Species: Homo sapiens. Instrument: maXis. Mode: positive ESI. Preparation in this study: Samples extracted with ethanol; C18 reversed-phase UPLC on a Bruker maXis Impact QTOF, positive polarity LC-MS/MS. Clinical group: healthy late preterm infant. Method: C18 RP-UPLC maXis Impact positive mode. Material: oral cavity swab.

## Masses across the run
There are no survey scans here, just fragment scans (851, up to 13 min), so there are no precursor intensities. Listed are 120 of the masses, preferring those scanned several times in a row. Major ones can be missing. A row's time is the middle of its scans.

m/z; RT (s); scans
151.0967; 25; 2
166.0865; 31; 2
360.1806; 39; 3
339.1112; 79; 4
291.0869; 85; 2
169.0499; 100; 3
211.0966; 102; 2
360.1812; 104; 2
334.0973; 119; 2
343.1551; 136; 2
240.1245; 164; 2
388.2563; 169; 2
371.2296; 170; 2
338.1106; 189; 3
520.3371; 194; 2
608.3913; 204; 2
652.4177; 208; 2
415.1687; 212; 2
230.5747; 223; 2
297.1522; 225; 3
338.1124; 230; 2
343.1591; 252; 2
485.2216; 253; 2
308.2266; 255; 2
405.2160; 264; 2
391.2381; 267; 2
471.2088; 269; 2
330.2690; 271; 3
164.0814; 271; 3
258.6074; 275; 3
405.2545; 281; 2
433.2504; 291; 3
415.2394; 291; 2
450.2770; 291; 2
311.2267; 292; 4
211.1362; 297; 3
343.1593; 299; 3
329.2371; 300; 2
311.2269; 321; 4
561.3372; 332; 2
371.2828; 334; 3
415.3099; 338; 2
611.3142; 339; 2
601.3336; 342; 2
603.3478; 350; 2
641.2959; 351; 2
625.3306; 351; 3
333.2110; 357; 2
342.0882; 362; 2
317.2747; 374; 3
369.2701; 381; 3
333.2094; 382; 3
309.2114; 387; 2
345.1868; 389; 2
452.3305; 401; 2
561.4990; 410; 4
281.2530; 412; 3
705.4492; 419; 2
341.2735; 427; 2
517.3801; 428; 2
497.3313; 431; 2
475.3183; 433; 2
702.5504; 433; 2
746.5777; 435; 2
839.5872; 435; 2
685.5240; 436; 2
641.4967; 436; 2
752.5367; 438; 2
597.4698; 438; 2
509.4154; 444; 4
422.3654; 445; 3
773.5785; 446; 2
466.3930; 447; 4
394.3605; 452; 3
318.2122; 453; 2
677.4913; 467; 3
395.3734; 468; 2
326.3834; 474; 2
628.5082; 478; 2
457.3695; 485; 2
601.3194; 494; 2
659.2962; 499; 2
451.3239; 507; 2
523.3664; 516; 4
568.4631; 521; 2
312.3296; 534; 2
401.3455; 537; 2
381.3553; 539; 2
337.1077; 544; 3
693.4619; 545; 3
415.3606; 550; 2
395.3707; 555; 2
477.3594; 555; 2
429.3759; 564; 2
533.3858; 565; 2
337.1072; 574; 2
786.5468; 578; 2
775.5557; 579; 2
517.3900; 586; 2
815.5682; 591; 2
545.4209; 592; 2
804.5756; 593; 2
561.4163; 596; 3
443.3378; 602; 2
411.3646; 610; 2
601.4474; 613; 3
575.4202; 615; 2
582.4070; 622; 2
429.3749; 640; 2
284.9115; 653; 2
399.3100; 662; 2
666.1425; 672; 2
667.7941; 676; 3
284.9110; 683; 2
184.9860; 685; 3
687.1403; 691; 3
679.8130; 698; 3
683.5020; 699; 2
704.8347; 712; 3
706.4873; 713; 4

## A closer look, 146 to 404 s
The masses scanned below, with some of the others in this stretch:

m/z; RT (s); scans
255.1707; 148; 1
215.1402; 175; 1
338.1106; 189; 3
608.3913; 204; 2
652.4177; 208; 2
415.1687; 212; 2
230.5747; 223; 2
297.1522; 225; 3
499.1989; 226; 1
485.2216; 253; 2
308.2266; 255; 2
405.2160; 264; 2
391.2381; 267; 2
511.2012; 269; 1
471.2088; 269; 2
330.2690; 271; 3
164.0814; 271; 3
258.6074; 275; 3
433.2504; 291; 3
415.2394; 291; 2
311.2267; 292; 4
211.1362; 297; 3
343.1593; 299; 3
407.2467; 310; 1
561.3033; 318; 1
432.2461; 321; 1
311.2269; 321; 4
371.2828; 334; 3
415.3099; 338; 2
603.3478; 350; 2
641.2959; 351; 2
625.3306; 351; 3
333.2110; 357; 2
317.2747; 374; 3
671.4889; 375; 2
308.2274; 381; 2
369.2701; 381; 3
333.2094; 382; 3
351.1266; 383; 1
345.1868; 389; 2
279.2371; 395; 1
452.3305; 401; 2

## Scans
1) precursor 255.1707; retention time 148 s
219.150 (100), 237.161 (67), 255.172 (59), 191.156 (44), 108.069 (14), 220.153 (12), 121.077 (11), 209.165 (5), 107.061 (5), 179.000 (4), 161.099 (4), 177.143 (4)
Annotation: Ion C13H23N2O3+, likely [M+H]+ of C13H22N2O3; structure open.
Peak assignments: 107.061 C6H7N2+; 121.077 C7H9N2+; 191.156 C12H19N2+; 209.165 C12H21N2O+; 219.150 C13H19N2O+; 237.161 C13H21N2O2+; 255.172 precursor
Candidates for C13H22N2O3 [M+H]+, with the chance of each: O=C(O)CCCCCCCCC(O)c1cnc[nH]1 (in silico) 11%; none of these 89%

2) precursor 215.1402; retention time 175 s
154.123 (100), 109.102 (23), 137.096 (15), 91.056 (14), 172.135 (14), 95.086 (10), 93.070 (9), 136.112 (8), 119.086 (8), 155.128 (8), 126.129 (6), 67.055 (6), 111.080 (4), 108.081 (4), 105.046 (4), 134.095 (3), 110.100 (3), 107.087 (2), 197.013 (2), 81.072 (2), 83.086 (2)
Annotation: Ion C10H19N2O3+, likely [M+H]+ of C10H18N2O3; structure open.
Peak assignments: 67.055 C5H7+; 91.056 C7H7+; 93.070 C7H9+; 95.086 C7H11+; 105.046 C6H5N2+; 108.081 C7H10N+; 109.102 C8H13+; 111.080 C7H11O+; 119.086 C9H11+; 126.129 C8H16N+; 136.112 C9H14N+; 137.096 C9H13O+; 154.123 C9H16NO+; 172.135 C9H18NO2+
Candidates for C10H18N2O3 [M+H]+, with the chance of each: Dethiobiotin, CC1NC(=O)NC1CCCCCC(=O)O 38%; 2-[1-[(carbamoylamino)methyl]cyclohexyl]acetic acid, NC(=O)NCC1(CC(=O)O)CCCCC1 4%; none of these 58%

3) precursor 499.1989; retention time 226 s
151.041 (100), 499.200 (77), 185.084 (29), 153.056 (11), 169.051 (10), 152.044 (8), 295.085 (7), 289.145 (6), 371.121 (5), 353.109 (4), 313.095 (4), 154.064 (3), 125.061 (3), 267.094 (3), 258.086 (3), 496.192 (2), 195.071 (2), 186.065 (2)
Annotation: Ion C25H32NaO9+, likely [M+Na]+ of C25H32O9; structure open. This ion alone may not settle the call.
Peak assignments: 151.041 C8H7O3+; 153.056 C8H9O3+; 169.051 C8H9O4+; 185.084 C9H13O4+; 295.085 C14H15O7+; 313.095 C14H17O8+; 499.200 precursor

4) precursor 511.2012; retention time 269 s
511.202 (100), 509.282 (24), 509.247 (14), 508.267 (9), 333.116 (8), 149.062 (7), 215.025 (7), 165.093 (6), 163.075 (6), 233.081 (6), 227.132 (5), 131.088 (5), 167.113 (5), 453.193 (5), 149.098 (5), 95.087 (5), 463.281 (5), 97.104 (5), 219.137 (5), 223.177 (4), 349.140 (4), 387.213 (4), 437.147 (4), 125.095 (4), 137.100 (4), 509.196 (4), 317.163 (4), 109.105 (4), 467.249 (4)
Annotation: Best ion formula, uncertain: C26H32NaO9+. This ion alone may not settle the call.

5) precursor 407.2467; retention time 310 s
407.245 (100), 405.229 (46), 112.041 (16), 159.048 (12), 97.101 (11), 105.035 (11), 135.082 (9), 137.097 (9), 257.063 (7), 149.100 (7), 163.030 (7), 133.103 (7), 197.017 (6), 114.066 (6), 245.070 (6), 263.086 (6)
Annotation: Fragments with one fitting formula: 112.041 C5H6NO2+, 97.101 C7H13+.

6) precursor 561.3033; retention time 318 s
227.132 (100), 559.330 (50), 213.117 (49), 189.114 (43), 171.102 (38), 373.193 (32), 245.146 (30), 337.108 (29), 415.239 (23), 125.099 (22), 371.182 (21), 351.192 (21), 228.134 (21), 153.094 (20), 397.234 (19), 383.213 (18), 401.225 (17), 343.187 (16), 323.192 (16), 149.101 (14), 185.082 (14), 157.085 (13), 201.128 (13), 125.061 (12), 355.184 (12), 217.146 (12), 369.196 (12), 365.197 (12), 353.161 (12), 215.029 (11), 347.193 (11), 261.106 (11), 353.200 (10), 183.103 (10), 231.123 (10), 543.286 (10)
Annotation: No confident match or formula.

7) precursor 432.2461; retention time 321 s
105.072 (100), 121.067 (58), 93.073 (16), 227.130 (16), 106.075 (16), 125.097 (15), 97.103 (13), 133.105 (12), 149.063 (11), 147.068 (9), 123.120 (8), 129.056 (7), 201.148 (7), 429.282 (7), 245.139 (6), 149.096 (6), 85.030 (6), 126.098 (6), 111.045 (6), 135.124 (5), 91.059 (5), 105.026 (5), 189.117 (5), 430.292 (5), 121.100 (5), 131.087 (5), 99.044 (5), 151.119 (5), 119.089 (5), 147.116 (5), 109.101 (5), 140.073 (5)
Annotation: Best ion formula, uncertain: C24H34NO6+.
Peak assignments: 85.030 C4H5O2+; 97.103 C7H13+; 99.044 C5H7O2+; 105.072 C8H9+; 109.101 C8H13+; 111.045 C6H7O2+; 121.067 C8H9O+; 125.097 C8H13O+; 129.056 C6H9O3+; 131.087 C10H11+; 147.116 C11H15+; 149.096 C10H13O+; 201.148 C11H21O3+; 227.130 C12H19O4+; 245.139 C12H21O5+

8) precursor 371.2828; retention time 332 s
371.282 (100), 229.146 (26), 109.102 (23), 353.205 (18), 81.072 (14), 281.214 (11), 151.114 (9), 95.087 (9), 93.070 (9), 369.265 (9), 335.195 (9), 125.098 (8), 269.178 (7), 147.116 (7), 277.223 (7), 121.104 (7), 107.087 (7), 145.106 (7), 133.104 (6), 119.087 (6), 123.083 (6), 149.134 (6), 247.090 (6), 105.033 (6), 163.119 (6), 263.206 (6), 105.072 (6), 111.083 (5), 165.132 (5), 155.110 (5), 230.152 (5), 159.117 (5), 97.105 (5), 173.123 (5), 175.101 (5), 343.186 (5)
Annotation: Best ion formula, uncertain: C21H39O5+. This scan alone may not settle the call.
Peak assignments: 81.072 C6H9+; 93.070 C7H9+; 95.087 C7H11+; 105.033 C7H5O+; 105.072 C8H9+; 107.087 C8H11+; 109.102 C8H13+; 111.083 C7H11O+; 119.087 C9H11+; 123.083 C8H11O+; 125.098 C8H13O+; 147.116 C11H15+; 149.134 C11H17+; 151.114 C10H15O+; 159.117 C12H15+; 229.146 C12H21O4+; 269.178 C15H25O4+; 281.214 C17H29O3+; 371.282 precursor

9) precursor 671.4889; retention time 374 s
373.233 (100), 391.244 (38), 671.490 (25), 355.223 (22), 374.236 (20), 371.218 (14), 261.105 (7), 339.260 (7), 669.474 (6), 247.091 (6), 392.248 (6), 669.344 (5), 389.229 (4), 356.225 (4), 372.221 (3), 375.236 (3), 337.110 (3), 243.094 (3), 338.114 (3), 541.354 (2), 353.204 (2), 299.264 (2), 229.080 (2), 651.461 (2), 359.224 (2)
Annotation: Best ion formula, uncertain: C36H72KO8+. This ion alone may not settle the call.
Peak assignments: 247.091 C16H16K+; 261.105 C17H18K+; 355.223 C18H36KO4+; 371.218 C18H36KO5+; 373.233 C18H38KO5+; 389.229 C18H38KO6+; 671.490 precursor

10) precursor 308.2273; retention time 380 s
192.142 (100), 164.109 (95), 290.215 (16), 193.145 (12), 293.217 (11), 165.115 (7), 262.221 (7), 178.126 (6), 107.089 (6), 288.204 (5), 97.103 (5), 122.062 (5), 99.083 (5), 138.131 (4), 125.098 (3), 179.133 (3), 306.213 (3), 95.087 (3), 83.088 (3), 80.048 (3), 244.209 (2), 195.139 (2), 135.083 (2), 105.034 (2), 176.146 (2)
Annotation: Ion C18H30NO3+, likely [M+H]+ of C18H29NO3; structure open.

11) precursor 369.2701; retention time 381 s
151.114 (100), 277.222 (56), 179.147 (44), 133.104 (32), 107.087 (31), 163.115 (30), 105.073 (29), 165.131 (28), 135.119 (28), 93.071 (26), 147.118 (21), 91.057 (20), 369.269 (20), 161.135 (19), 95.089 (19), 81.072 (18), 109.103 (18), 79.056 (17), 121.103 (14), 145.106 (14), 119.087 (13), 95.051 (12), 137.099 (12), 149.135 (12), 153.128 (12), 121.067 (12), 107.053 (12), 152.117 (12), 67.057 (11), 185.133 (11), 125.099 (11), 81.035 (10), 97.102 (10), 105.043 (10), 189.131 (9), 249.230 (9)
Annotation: Fragments with one fitting formula: 135.119 C10H15+, 121.103 C9H13+, 109.103 C8H13+, 107.087 C8H11+, 97.102 C7H13+, 93.071 C7H9+, 81.072 C6H9+, 79.056 C6H7+.

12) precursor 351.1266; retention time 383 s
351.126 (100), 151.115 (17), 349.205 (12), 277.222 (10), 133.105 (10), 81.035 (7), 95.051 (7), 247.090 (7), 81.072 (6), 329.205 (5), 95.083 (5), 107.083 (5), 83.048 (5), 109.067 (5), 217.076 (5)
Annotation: Best ion formula, uncertain: C21H19O5+. This scan alone may not settle the call.

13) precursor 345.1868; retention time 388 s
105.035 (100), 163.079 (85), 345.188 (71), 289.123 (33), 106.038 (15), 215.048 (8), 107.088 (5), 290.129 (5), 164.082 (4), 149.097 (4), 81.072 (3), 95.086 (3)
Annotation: Mass differences fit C4H8 to 289.123. Candidate ion formulas, none certain: C16H29N2O4S+ 0.11.

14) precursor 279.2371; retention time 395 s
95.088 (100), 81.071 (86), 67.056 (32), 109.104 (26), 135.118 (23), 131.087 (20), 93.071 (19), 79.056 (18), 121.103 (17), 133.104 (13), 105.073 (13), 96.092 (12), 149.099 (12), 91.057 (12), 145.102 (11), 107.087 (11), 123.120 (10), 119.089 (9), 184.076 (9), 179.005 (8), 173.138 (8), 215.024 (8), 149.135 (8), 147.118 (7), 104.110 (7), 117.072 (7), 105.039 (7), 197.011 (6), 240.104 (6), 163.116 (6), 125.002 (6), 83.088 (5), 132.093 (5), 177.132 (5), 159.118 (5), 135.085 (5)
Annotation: Likely the lipid FA 18:3 (C18H30O2, [M+H]+).
Peak assignments: 67.056 C5H7+; 79.056 C6H7+; 81.071 C6H9+; 83.088 C6H11+; 93.071 C7H9+; 95.088 C7H11+; 107.087 C8H11+; 117.072 C9H9+; 121.103 C9H13+; 131.087 C10H11+; 133.104 C10H13+; 135.118 C10H15+; 145.102 C11H13+; 147.118 C11H15+; 149.135 C11H17+

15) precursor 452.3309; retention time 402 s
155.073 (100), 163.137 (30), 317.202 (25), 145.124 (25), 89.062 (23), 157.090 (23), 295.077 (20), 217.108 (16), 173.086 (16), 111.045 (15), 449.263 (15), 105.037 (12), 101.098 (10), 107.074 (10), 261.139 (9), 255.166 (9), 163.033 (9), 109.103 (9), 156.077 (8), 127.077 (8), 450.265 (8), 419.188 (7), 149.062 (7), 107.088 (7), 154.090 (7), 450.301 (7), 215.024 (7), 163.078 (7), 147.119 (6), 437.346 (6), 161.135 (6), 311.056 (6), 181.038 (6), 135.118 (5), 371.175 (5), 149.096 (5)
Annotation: Fragments with one fitting formula: 135.118 C10H15+, 109.103 C8H13+, 101.098 C6H13O+, 89.062 C4H9O2+. Commonly read as 89.062 (polyethylene glycol unit), though other structures fit.

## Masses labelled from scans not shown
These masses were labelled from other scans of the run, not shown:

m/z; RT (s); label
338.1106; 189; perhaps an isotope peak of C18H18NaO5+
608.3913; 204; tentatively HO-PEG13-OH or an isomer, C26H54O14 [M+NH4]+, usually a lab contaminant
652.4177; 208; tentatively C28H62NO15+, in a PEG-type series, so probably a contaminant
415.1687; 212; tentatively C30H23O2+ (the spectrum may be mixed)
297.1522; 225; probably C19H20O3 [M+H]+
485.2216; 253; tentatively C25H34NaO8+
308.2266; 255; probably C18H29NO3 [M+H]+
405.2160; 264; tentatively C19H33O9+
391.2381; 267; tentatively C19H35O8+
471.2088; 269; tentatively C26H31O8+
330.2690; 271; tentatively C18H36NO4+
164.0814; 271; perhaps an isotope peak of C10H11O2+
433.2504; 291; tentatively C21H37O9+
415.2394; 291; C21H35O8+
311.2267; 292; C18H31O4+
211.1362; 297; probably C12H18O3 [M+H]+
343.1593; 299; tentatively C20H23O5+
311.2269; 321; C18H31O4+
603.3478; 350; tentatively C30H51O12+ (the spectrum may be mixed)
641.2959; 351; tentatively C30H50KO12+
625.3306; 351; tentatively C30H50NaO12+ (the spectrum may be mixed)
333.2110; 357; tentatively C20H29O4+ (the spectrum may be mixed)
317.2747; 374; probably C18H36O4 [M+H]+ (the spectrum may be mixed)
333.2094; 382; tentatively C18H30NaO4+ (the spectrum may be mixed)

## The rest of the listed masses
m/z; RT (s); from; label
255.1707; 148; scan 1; probably C13H22N2O3 [M+H]+
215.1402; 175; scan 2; probably C10H18N2O3 [M+H]+
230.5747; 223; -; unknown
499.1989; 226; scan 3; probably C25H32O9 [M+Na]+
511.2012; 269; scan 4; tentatively C26H32NaO9+
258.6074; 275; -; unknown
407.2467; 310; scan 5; unknown
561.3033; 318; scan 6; unknown
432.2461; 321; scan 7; tentatively C24H34NO6+
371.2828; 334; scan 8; tentatively C21H39O5+
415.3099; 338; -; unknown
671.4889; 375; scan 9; tentatively C36H72KO8+
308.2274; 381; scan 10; probably C18H29NO3 [M+H]+
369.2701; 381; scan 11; unknown
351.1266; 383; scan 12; tentatively C21H19O5+
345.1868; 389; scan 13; unknown
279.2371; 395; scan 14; likely FA 18:3, C18H30O2 [M+H]+
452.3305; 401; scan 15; unknown